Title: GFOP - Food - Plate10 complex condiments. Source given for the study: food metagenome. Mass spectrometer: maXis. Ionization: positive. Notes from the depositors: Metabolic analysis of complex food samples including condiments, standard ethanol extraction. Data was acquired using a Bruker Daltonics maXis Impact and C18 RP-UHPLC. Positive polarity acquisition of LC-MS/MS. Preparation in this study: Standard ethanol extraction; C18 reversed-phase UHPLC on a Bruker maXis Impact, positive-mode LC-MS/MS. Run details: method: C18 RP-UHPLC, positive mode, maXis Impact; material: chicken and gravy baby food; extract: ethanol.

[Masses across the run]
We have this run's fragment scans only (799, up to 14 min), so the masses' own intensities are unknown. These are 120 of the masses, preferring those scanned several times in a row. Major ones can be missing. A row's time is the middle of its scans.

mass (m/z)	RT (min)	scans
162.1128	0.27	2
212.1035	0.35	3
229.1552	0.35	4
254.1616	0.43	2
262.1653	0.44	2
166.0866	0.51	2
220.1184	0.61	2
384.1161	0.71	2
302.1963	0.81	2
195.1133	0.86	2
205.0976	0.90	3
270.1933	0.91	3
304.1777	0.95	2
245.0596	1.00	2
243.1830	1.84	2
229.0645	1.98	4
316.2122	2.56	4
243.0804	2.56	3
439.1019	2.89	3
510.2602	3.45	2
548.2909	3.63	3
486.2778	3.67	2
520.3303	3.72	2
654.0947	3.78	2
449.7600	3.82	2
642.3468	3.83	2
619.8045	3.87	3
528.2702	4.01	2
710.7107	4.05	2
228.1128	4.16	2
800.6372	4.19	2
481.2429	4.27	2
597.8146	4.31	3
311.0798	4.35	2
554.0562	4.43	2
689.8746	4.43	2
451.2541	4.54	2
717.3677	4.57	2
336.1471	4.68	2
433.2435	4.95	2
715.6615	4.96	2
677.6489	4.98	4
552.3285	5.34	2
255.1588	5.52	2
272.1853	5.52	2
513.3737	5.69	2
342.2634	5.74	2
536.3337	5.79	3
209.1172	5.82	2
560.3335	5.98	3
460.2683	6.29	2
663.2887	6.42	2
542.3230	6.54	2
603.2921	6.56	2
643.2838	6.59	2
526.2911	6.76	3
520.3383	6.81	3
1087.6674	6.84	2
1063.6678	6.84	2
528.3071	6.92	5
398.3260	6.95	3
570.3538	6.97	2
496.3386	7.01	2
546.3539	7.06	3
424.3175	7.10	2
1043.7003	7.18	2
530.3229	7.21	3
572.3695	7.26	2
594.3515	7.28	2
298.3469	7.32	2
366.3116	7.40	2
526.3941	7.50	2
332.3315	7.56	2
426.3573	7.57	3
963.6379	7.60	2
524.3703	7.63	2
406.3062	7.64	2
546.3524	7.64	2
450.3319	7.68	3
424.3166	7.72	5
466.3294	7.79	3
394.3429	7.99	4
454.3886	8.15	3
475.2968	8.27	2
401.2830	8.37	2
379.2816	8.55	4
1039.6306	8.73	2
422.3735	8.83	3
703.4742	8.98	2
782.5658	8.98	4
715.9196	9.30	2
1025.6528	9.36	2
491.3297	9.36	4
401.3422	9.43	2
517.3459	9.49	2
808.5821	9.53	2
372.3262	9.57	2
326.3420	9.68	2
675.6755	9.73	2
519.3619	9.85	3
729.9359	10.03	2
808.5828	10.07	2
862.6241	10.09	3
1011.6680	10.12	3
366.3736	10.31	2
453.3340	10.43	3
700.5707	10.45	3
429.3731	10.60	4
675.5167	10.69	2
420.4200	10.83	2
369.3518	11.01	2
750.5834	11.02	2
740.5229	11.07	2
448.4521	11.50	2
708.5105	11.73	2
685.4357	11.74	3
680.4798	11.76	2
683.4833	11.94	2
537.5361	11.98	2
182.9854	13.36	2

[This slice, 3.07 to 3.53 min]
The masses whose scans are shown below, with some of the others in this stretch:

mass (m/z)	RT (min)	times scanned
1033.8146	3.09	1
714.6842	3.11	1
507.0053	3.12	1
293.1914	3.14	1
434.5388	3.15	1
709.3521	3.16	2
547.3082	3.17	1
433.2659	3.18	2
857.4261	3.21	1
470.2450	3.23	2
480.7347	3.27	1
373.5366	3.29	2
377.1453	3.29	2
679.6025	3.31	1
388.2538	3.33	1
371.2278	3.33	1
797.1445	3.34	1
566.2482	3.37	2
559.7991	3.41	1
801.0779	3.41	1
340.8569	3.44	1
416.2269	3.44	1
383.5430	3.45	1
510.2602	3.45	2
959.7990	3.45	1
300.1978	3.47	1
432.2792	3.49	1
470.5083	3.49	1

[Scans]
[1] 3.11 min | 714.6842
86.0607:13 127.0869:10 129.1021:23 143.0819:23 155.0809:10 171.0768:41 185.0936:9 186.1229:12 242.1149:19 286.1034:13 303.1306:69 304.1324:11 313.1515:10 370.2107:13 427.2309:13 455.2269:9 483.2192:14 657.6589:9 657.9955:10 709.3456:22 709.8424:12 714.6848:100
Small ions: 86.0607 C4H8NO+.

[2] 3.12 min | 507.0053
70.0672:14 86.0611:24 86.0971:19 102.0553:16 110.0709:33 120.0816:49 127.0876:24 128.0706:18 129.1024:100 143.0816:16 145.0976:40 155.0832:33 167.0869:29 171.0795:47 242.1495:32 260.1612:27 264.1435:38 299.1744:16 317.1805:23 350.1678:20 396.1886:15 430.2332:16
Small ions: 127.0876 C6H11N2O+, 120.0816 C8H10N+, 102.0553 C4H8NO2+, 86.0971 C5H12N+, 86.0611 C4H8NO+. Commonly read as 120.0816 (phenylalanine immonium), 86.0971 (leucine or isoleucine immonium), though other structures fit.

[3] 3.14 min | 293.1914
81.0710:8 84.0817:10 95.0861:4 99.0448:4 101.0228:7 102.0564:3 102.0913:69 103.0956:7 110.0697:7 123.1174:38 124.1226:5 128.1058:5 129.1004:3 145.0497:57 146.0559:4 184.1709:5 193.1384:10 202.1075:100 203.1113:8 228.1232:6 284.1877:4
Small ions: 123.1174 C9H15+, 84.0817 C5H10N+, 81.0710 C6H9+.

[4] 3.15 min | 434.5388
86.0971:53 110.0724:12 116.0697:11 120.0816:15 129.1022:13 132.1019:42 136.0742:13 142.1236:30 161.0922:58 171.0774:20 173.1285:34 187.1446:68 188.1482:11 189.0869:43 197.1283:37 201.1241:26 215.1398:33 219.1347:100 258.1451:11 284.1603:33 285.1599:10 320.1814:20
Small ions: 142.1236 C8H16NO+, 120.0816 C8H10N+, 116.0697 C5H10NO2+, 86.0971 C5H12N+. Commonly read as 86.0971 (leucine or isoleucine immonium), though other structures fit.

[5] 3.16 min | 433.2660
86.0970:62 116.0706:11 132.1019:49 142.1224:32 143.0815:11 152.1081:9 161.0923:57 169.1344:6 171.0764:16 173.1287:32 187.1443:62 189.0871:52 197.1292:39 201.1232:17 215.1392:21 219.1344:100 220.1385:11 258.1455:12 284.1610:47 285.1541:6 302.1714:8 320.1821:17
Likely formula C19H36N4O7 ([M+H]+, ion C19H37N4O7+). Confidence 0.97. Class: Polypeptides.
Peaks:
- m/z 86.0970 C5H12N+
- m/z 116.0706 C5H10NO2+
- m/z 132.1019 C6H14NO2+
- m/z 142.1224 C8H16NO+
- m/z 143.0815 C6H11N2O2+
- m/z 152.1081 C9H14NO+
- m/z 161.0923 C6H13N2O3+
- m/z 169.1344 C9H17N2O+
- m/z 171.0764 C7H11N2O3+
- m/z 173.1287 C8H17N2O2+
- m/z 187.1443 C9H19N2O2+
- m/z 189.0871 C7H13N2O4+
- m/z 197.1292 C10H17N2O2+
- m/z 201.1232 C9H17N2O3+
- m/z 215.1392 C10H19N2O3+
- m/z 219.1344 C9H19N2O4+
- m/z 258.1455 C11H20N3O4+
- m/z 284.1610 C13H22N3O4+
- m/z 285.1541 C12H21N4O4+
- m/z 302.1714 C13H24N3O5+
- m/z 320.1821 C13H26N3O6+

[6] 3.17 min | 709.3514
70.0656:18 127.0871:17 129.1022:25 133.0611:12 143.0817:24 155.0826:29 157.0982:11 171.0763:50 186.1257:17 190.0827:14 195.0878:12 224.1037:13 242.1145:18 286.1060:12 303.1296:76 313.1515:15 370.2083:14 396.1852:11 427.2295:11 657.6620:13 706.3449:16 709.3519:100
Small ions: 70.0656 C4H8N+. Commonly read as 70.0656 (proline immonium), though other structures fit.

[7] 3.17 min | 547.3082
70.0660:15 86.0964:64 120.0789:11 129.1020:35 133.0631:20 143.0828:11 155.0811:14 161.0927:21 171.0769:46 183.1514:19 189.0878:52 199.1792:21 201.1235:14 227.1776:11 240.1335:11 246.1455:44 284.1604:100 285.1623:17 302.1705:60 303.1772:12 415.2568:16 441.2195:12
Tentative composition C23H43N6O9+. Confidence 0.59.
Structure candidates for C23H42N6O9 [M+H]+, most likely first:
- CCC(C)C(NC(=O)C(CO)NC(=O)C(N)C(C)O)C(=O)NC(C(=O)NCC(=O)NCC(=O)O)C(C)CC (in silico) 0.12
- none of these 0.88
Peaks:
- m/z 70.0660 C4H8N+
- m/z 86.0964 C5H12N+
- m/z 129.1020 C6H13N2O+
- m/z 143.0828 C6H11N2O2+
- m/z 155.0811 C7H11N2O2+
- m/z 161.0927 C6H13N2O3+
- m/z 171.0769 C7H11N2O3+
- m/z 201.1235 C9H17N2O3+
- m/z 227.1776 C17H23+
- m/z 240.1335 C11H18N3O3+
- m/z 246.1455 C10H20N3O4+
- m/z 284.1604 C13H22N3O4+
- m/z 302.1705 C13H24N3O5+
- m/z 303.1772 C11H23N6O4+
- m/z 415.2568 C19H35N4O6+

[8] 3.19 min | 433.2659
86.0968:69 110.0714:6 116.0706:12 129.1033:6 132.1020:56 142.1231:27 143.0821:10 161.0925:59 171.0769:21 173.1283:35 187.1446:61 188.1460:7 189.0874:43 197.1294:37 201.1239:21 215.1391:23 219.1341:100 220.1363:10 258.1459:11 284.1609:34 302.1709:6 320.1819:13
Likely formula C19H36N4O7 ([M+H]+, ion C19H37N4O7+). Confidence 0.97.
Peaks:
- m/z 86.0968 C5H12N+
- m/z 110.0714 C5H8N3+
- m/z 116.0706 C5H10NO2+
- m/z 129.1033 C6H13N2O+
- m/z 132.1020 C6H14NO2+
- m/z 142.1231 C8H16NO+
- m/z 143.0821 C6H11N2O2+
- m/z 161.0925 C6H13N2O3+
- m/z 171.0769 C7H11N2O3+
- m/z 173.1283 C8H17N2O2+
- m/z 187.1446 C9H19N2O2+
- m/z 189.0874 C7H13N2O4+
- m/z 197.1294 C10H17N2O2+
- m/z 201.1239 C9H17N2O3+
- m/z 215.1391 C10H19N2O3+
- m/z 219.1341 C9H19N2O4+
- m/z 258.1459 C11H20N3O4+
- m/z 284.1609 C13H22N3O4+
- m/z 302.1709 C13H24N3O5+
- m/z 320.1819 C13H26N3O6+

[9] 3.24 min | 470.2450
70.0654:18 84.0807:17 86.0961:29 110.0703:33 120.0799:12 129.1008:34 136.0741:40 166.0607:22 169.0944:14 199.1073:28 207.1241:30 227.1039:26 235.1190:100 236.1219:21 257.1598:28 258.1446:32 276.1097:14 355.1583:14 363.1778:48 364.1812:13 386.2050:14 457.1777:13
Small ions: 86.0961 C5H12N+, 84.0807 C5H10N+, 70.0654 C4H8N+. Commonly read as 86.0961 (leucine or isoleucine immonium), 84.0807 (lysine or pipecolate immonium), 70.0654 (proline immonium), though other structures fit.

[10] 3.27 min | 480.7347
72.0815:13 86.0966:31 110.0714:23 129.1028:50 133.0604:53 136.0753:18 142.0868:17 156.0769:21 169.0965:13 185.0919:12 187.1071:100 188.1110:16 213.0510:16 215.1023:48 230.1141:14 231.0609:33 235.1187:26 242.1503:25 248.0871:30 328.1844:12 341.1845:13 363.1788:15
Small ions: 86.0966 C5H12N+, 72.0815 C4H10N+. Commonly read as 86.0966 (leucine or isoleucine immonium), though other structures fit.

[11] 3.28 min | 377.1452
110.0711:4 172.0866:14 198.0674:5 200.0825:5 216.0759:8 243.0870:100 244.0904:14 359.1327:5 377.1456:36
Level 3: C17H20N4O6 | [M+H]+ | Riboflavin or isomer | Cc1cc2nc3c(=O)[nH]c(=O)nc-3n(CC(O)C(O)C(O)CO)c2cc1C. (Organoheterocyclic compounds > Pteridines and derivatives).
Peaks:
- m/z 172.0866 C10H10N3+
- m/z 200.0825 C11H10N3O+
- m/z 359.1327 C17H19N4O5+
- m/z 377.1456 C17H21N4O6+ (precursor)

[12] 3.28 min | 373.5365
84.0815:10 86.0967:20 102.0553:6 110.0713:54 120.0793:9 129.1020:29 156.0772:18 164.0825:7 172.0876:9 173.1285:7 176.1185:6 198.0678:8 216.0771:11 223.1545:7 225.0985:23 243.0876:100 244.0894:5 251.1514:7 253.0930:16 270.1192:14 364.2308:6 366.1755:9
Small ions: 102.0553 C4H8NO2+, 86.0967 C5H12N+, 84.0815 C5H10N+. Commonly read as 86.0967 (leucine or isoleucine immonium), though other structures fit.

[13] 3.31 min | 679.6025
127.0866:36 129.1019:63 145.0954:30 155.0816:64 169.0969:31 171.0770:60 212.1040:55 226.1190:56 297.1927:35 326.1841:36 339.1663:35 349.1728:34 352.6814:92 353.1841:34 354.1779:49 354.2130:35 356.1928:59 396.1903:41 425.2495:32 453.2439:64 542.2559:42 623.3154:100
Unknown.

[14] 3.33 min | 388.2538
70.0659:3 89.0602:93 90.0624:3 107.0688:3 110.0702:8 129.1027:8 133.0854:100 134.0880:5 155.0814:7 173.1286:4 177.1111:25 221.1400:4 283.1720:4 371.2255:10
Likely Octaethylene glycol, OCCOCCOCCOCCOCCOCCOCCOCCO (C16H34O9, [M+NH4]+). Confidence 0.87. Class: Organooxygen compounds.
Structure candidates for C16H34O9 [M+NH4]+, most likely first:
- Octaethylene glycol, OCCOCCOCCOCCOCCOCCOCCOCCO 0.87
- none of these 0.13
Peaks:
- m/z 89.0602 C4H9O2+ from *CCOCCO
- m/z 133.0854 C6H13O3+ from *CCOCCOCCO
- m/z 177.1111 C8H17O4+ from *CCOCCOCCOCCO
- m/z 371.2255 C16H35O9+

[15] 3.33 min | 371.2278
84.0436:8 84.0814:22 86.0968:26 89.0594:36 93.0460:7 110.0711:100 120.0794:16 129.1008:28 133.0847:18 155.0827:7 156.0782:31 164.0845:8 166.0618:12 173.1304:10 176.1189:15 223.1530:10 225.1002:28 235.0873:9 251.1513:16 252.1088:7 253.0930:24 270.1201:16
Comes out with scan 14, and the two masses fit one molecule, C16H34O9, as [M+NH4]+ there and [M+H]+ here. From this scan alone: Small ions: 89.0594 C4H9O2+, 86.0968 C5H12N+, 84.0814 C5H10N+. Commonly read as 89.0594 (polyethylene glycol unit), 86.0968 (leucine or isoleucine immonium), 84.0814 (lysine or pipecolate immonium), though other structures fit.

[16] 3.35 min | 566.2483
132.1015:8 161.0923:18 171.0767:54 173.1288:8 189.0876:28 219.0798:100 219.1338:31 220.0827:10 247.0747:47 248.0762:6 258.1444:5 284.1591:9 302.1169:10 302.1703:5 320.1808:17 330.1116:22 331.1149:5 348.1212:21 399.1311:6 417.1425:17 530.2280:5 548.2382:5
Likely formula C22H39N5O10S ([M+H]+, ion C22H40N5O10S+). Confidence 0.99. Class: Carboxylic acids and derivatives.
Peaks:
- m/z 132.1015 C6H14NO2+
- m/z 161.0923 C6H13N2O3+
- m/z 171.0767 C7H11N2O3+
- m/z 173.1288 C8H17N2O2+
- m/z 189.0876 C7H13N2O4+
- m/z 219.1338 C9H19N2O4+
- m/z 258.1444 C11H20N3O4+
- m/z 330.1116 C13H20N3O5S+
- m/z 417.1425 C16H25N4O7S+
- m/z 530.2280 C22H36N5O8S+
- m/z 548.2382 C22H38N5O9S+

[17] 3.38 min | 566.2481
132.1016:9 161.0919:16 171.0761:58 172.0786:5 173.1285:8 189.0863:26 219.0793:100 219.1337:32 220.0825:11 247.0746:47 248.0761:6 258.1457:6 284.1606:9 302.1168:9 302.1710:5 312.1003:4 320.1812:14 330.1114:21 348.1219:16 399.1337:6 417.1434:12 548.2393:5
Likely formula C22H39N5O10S ([M+H]+, ion C22H40N5O10S+). Confidence 0.99. Class: Carboxylic acids and derivatives.
Peaks:
- m/z 132.1016 C6H14NO2+
- m/z 161.0919 C6H13N2O3+
- m/z 171.0761 C7H11N2O3+
- m/z 173.1285 C8H17N2O2+
- m/z 189.0863 C7H13N2O4+
- m/z 219.1337 C9H19N2O4+
- m/z 258.1457 C11H20N3O4+
- m/z 284.1606 C13H22N3O4+
- m/z 312.1003 C13H18N3O4S+
- m/z 330.1114 C13H20N3O5S+
- m/z 348.1219 C13H22N3O6S+
- m/z 399.1337 C15H27O10S+
- m/z 417.1434 C16H25N4O7S+
- m/z 548.2393 C22H38N5O9S+

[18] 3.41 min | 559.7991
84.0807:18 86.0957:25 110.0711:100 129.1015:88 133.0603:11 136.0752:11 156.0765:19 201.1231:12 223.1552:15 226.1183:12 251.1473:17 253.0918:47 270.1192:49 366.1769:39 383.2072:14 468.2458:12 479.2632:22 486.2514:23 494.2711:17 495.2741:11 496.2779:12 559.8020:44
Small ions: 86.0957 C5H12N+, 84.0807 C5H10N+. Commonly read as 86.0957 (leucine or isoleucine immonium), 84.0807 (lysine or pipecolate immonium), though other structures fit.

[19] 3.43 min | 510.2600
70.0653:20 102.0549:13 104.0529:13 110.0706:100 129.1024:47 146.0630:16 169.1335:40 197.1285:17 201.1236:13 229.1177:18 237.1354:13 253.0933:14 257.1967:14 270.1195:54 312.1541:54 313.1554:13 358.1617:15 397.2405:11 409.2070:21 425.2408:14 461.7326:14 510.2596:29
Small ions: 102.0549 C4H8NO2+, 70.0653 C4H8N+. Commonly read as 70.0653 (proline immonium), though other structures fit.

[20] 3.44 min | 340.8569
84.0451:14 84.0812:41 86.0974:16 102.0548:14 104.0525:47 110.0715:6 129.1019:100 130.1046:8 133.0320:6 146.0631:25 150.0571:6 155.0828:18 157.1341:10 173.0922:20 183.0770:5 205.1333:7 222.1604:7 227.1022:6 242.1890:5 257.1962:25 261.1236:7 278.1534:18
Small ions: 102.0548 C4H8NO2+, 86.0974 C5H12N+, 84.0812 C5H10N+, 84.0451 C4H6NO+. Commonly read as 86.0974 (leucine or isoleucine immonium), 84.0812 (lysine or pipecolate immonium), though other structures fit.

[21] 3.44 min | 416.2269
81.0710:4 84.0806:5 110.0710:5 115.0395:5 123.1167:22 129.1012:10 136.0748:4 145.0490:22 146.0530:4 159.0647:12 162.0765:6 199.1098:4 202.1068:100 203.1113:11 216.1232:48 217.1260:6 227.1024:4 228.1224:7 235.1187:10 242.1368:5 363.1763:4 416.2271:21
Likely formula C20H33NO8 ([M+H]+, ion C20H34NO8+). Confidence 0.90.
Structure candidates for C20H33NO8 [M+H]+, most likely first:
- COC(=O)CCC(=O)OC1CC(C)(C)N(CCOC(=O)CCC(=O)O)C(C)(C)C1 (in silico) 0.21
- none of these 0.79
Peaks:
- m/z 84.0806 C5H10N+
- m/z 115.0395 C5H7O3+
- m/z 123.1167 C9H15+
- m/z 136.0748 C8H10NO+
- m/z 145.0490 C6H9O4+
- m/z 159.0647 C7H11O4+
- m/z 162.0765 C6H12NO4+
- m/z 202.1068 C9H16NO4+
- m/z 216.1232 C10H18NO4+
- m/z 228.1224 C11H18NO4+
- m/z 235.1187 C10H19O6+
- m/z 242.1368 C12H20NO4+
- m/z 416.2271 C20H34NO8+ (precursor)

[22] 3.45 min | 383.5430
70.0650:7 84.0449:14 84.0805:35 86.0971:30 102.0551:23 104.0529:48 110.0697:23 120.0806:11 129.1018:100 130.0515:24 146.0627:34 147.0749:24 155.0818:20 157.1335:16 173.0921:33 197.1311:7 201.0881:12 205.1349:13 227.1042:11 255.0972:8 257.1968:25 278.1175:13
Small ions: 120.0806 C8H10N+, 102.0551 C4H8NO2+, 86.0971 C5H12N+, 84.0805 C5H10N+, 84.0449 C4H6NO+, 70.0650 C4H8N+. Commonly read as 86.0971 (leucine or isoleucine immonium), 84.0805 (lysine or pipecolate immonium), though other structures fit.

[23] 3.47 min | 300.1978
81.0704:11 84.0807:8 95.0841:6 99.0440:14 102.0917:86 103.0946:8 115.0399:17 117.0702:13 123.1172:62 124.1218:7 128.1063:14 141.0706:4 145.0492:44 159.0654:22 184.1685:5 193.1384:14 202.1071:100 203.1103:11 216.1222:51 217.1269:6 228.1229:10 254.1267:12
Likely magnesium adduct ion: MgC12H31NO4Na+. Confidence 0.56.

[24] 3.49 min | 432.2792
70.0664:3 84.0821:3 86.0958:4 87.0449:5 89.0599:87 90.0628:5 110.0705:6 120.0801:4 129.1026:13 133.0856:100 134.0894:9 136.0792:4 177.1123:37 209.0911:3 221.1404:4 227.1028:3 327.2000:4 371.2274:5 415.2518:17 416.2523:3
Likely Nonaethylene glycol, OCCOCCOCCOCCOCCOCCOCCOCCOCCO (C18H38O10, [M+NH4]+). Confidence 0.84. Class: Organooxygen compounds.
Structure candidates for C18H38O10 [M+NH4]+, most likely first:
- Nonaethylene glycol, OCCOCCOCCOCCOCCOCCOCCOCCOCCO 0.84
- none of these 0.16
Peaks:
- m/z 87.0449 C4H7O2+
- m/z 89.0599 C4H9O2+ from *CCOCCO
- m/z 133.0856 C6H13O3+ from *CCOCCOCCO
- m/z 177.1123 C8H17O4+ from *CCOCCOCCOCCO
- m/z 371.2274 C16H35O9+ from *OCCOCCOCCOCCOCCOCCOCCOCCO
- m/z 415.2518 C18H39O10+

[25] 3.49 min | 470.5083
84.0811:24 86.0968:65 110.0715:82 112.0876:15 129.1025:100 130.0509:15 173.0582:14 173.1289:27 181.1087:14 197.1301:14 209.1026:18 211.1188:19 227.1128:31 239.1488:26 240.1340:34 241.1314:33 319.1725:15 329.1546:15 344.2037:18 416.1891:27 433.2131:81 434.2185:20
Small ions: 86.0968 C5H12N+, 84.0811 C5H10N+. Commonly read as 86.0968 (leucine or isoleucine immonium), 84.0811 (lysine or pipecolate immonium), though other structures fit.

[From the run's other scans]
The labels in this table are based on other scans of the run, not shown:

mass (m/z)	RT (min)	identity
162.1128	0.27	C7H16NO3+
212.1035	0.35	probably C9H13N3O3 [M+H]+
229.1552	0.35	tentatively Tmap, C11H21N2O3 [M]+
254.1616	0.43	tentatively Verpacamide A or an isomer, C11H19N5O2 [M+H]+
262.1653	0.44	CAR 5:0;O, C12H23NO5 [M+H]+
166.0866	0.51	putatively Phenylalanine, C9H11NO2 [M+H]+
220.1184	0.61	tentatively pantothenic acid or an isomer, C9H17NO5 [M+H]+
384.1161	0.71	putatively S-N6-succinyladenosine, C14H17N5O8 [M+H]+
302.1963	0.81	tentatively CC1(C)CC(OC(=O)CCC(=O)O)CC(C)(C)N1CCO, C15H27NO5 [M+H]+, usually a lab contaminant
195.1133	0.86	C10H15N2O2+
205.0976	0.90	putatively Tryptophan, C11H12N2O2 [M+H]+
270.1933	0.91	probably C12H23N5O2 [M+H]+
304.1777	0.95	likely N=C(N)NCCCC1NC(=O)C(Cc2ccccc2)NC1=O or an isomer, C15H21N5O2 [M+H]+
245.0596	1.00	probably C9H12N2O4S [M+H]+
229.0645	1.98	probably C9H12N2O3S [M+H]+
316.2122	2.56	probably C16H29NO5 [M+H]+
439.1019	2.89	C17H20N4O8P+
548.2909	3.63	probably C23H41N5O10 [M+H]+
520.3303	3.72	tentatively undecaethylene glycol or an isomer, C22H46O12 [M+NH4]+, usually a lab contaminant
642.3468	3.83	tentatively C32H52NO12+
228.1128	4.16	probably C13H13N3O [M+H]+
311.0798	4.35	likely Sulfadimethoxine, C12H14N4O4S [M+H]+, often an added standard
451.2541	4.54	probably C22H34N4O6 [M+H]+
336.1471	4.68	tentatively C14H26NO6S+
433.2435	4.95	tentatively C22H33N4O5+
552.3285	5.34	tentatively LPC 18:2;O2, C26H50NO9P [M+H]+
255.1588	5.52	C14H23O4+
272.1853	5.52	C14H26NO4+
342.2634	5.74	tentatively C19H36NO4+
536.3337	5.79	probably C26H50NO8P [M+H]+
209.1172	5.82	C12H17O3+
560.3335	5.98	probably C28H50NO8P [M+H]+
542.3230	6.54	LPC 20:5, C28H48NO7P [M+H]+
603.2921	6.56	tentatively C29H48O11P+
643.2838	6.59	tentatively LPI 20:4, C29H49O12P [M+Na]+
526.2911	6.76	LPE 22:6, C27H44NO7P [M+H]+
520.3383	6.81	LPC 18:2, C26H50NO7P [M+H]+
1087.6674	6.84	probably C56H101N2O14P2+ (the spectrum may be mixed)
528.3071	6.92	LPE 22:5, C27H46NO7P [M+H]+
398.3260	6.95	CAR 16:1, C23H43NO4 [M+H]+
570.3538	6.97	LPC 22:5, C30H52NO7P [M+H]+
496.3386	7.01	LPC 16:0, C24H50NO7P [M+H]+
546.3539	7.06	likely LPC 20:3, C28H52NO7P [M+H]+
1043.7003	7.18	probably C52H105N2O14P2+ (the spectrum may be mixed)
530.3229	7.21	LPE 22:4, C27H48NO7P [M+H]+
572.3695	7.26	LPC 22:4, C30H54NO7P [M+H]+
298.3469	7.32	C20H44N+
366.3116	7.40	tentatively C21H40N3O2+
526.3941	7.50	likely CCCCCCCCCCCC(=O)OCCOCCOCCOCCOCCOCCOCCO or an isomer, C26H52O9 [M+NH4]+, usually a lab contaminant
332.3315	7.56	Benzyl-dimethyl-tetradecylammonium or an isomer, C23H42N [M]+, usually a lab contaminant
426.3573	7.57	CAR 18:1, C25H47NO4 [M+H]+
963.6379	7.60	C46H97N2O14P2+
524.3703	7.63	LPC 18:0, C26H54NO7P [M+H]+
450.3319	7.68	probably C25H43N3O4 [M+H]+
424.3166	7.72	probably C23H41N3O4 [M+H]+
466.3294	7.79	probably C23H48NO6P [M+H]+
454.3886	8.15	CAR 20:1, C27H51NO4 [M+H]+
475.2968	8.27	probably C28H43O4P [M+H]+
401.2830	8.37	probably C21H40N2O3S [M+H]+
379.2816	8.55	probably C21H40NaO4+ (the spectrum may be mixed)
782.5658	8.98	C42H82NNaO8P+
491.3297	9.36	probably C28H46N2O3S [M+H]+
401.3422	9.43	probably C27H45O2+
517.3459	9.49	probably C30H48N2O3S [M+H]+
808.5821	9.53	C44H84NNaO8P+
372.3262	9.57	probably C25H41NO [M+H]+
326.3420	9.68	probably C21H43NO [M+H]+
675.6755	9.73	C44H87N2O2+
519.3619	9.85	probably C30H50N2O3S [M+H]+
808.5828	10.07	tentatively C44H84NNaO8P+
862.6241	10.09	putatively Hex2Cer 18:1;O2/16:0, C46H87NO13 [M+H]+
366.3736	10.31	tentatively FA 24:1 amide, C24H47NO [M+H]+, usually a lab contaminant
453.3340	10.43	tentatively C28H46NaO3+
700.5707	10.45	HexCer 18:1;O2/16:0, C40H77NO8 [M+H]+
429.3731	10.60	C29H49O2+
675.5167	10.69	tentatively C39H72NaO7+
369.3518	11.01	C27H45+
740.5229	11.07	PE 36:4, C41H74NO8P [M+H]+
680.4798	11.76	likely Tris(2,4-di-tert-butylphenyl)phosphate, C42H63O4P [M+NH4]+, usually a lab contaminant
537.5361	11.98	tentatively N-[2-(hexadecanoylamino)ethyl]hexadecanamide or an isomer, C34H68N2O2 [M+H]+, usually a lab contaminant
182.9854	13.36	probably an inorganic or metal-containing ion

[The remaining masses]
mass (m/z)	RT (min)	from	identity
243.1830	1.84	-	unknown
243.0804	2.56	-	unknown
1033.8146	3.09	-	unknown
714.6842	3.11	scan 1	unknown
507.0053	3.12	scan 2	unknown
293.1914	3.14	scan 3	unknown
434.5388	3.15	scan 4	unknown
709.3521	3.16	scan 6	unknown
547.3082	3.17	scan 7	tentatively C23H43N6O9+
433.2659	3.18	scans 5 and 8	probably C19H36N4O7 [M+H]+
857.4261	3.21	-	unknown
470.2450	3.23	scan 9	unknown
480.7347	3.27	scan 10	unknown
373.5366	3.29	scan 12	unknown
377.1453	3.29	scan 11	tentatively Riboflavin or an isomer, C17H20N4O6 [M+H]+
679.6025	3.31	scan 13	unknown
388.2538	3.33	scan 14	likely Octaethylene glycol, C16H34O9 [M+NH4]+, usually a lab contaminant
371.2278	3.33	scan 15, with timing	probably [M+H]+ of the molecule that gives 388.2538 (likely Octaethylene glycol), usually a lab contaminant
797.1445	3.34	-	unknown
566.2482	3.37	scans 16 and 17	probably C22H39N5O10S [M+H]+
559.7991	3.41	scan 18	unknown
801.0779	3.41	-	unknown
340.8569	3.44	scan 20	unknown
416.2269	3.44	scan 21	probably C20H33NO8 [M+H]+
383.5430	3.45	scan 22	unknown
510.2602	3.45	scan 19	unknown
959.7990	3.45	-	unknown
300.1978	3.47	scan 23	probably a magnesium adduct ion
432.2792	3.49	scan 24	likely Nonaethylene glycol, C18H38O10 [M+NH4]+, usually a lab contaminant
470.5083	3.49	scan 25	unknown
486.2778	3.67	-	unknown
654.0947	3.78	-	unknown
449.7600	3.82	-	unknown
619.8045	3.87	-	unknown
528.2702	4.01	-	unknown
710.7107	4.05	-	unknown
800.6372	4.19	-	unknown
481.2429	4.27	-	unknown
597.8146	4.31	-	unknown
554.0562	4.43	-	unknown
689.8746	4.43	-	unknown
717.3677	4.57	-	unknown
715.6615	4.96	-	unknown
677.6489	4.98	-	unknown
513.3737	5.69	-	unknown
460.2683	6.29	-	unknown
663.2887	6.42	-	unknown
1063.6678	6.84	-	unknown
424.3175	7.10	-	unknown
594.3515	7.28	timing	probably [M+Na]+ of the molecule that gives 572.3695 (LPC 22:4)
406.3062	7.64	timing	probably [M+H-H2O]+ of the molecule that gives 424.3166 (C23H41N3O4)
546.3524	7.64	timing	probably [M+Na]+ of the molecule that gives 524.3703 (LPC 18:0)
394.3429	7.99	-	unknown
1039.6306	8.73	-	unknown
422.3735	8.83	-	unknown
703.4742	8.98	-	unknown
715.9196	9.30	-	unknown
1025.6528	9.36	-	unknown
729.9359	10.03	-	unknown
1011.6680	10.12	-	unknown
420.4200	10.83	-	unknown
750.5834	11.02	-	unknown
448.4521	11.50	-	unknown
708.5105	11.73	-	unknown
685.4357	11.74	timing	probably [M+Na]+ of the molecule that gives 680.4798 (likely Tris(2,4-di-tert-butylphenyl)phosphate), usually a lab contaminant
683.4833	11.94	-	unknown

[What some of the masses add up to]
- At 3.33 min, 2 masses probably come from one molecule, likely Octaethylene glycol (C16H34O9), usually a lab contaminant: 388.2538 [M+NH4]+ and 371.2278 [M+H]+.
- At 7.26 min, 2 masses probably come from one molecule, LPC 22:4 (C30H54NO7P): 572.3695 [M+H]+ and 594.3515 [M+Na]+.
- At 7.63 min, 2 masses probably come from one molecule, LPC 18:0 (C26H54NO7P): 524.3703 [M+H]+ and 546.3524 [M+Na]+.
- At 7.72 min, 2 masses probably come from one molecule, C23H41N3O4: 424.3166 [M+H]+ and 406.3062 [M+H-H2O]+.
- At 11.76 min, 2 masses probably come from one molecule, likely Tris(2,4-di-tert-butylphenyl)phosphate (C42H63O4P), usually a lab contaminant: 680.4798 [M+NH4]+ and 685.4357 [M+Na]+.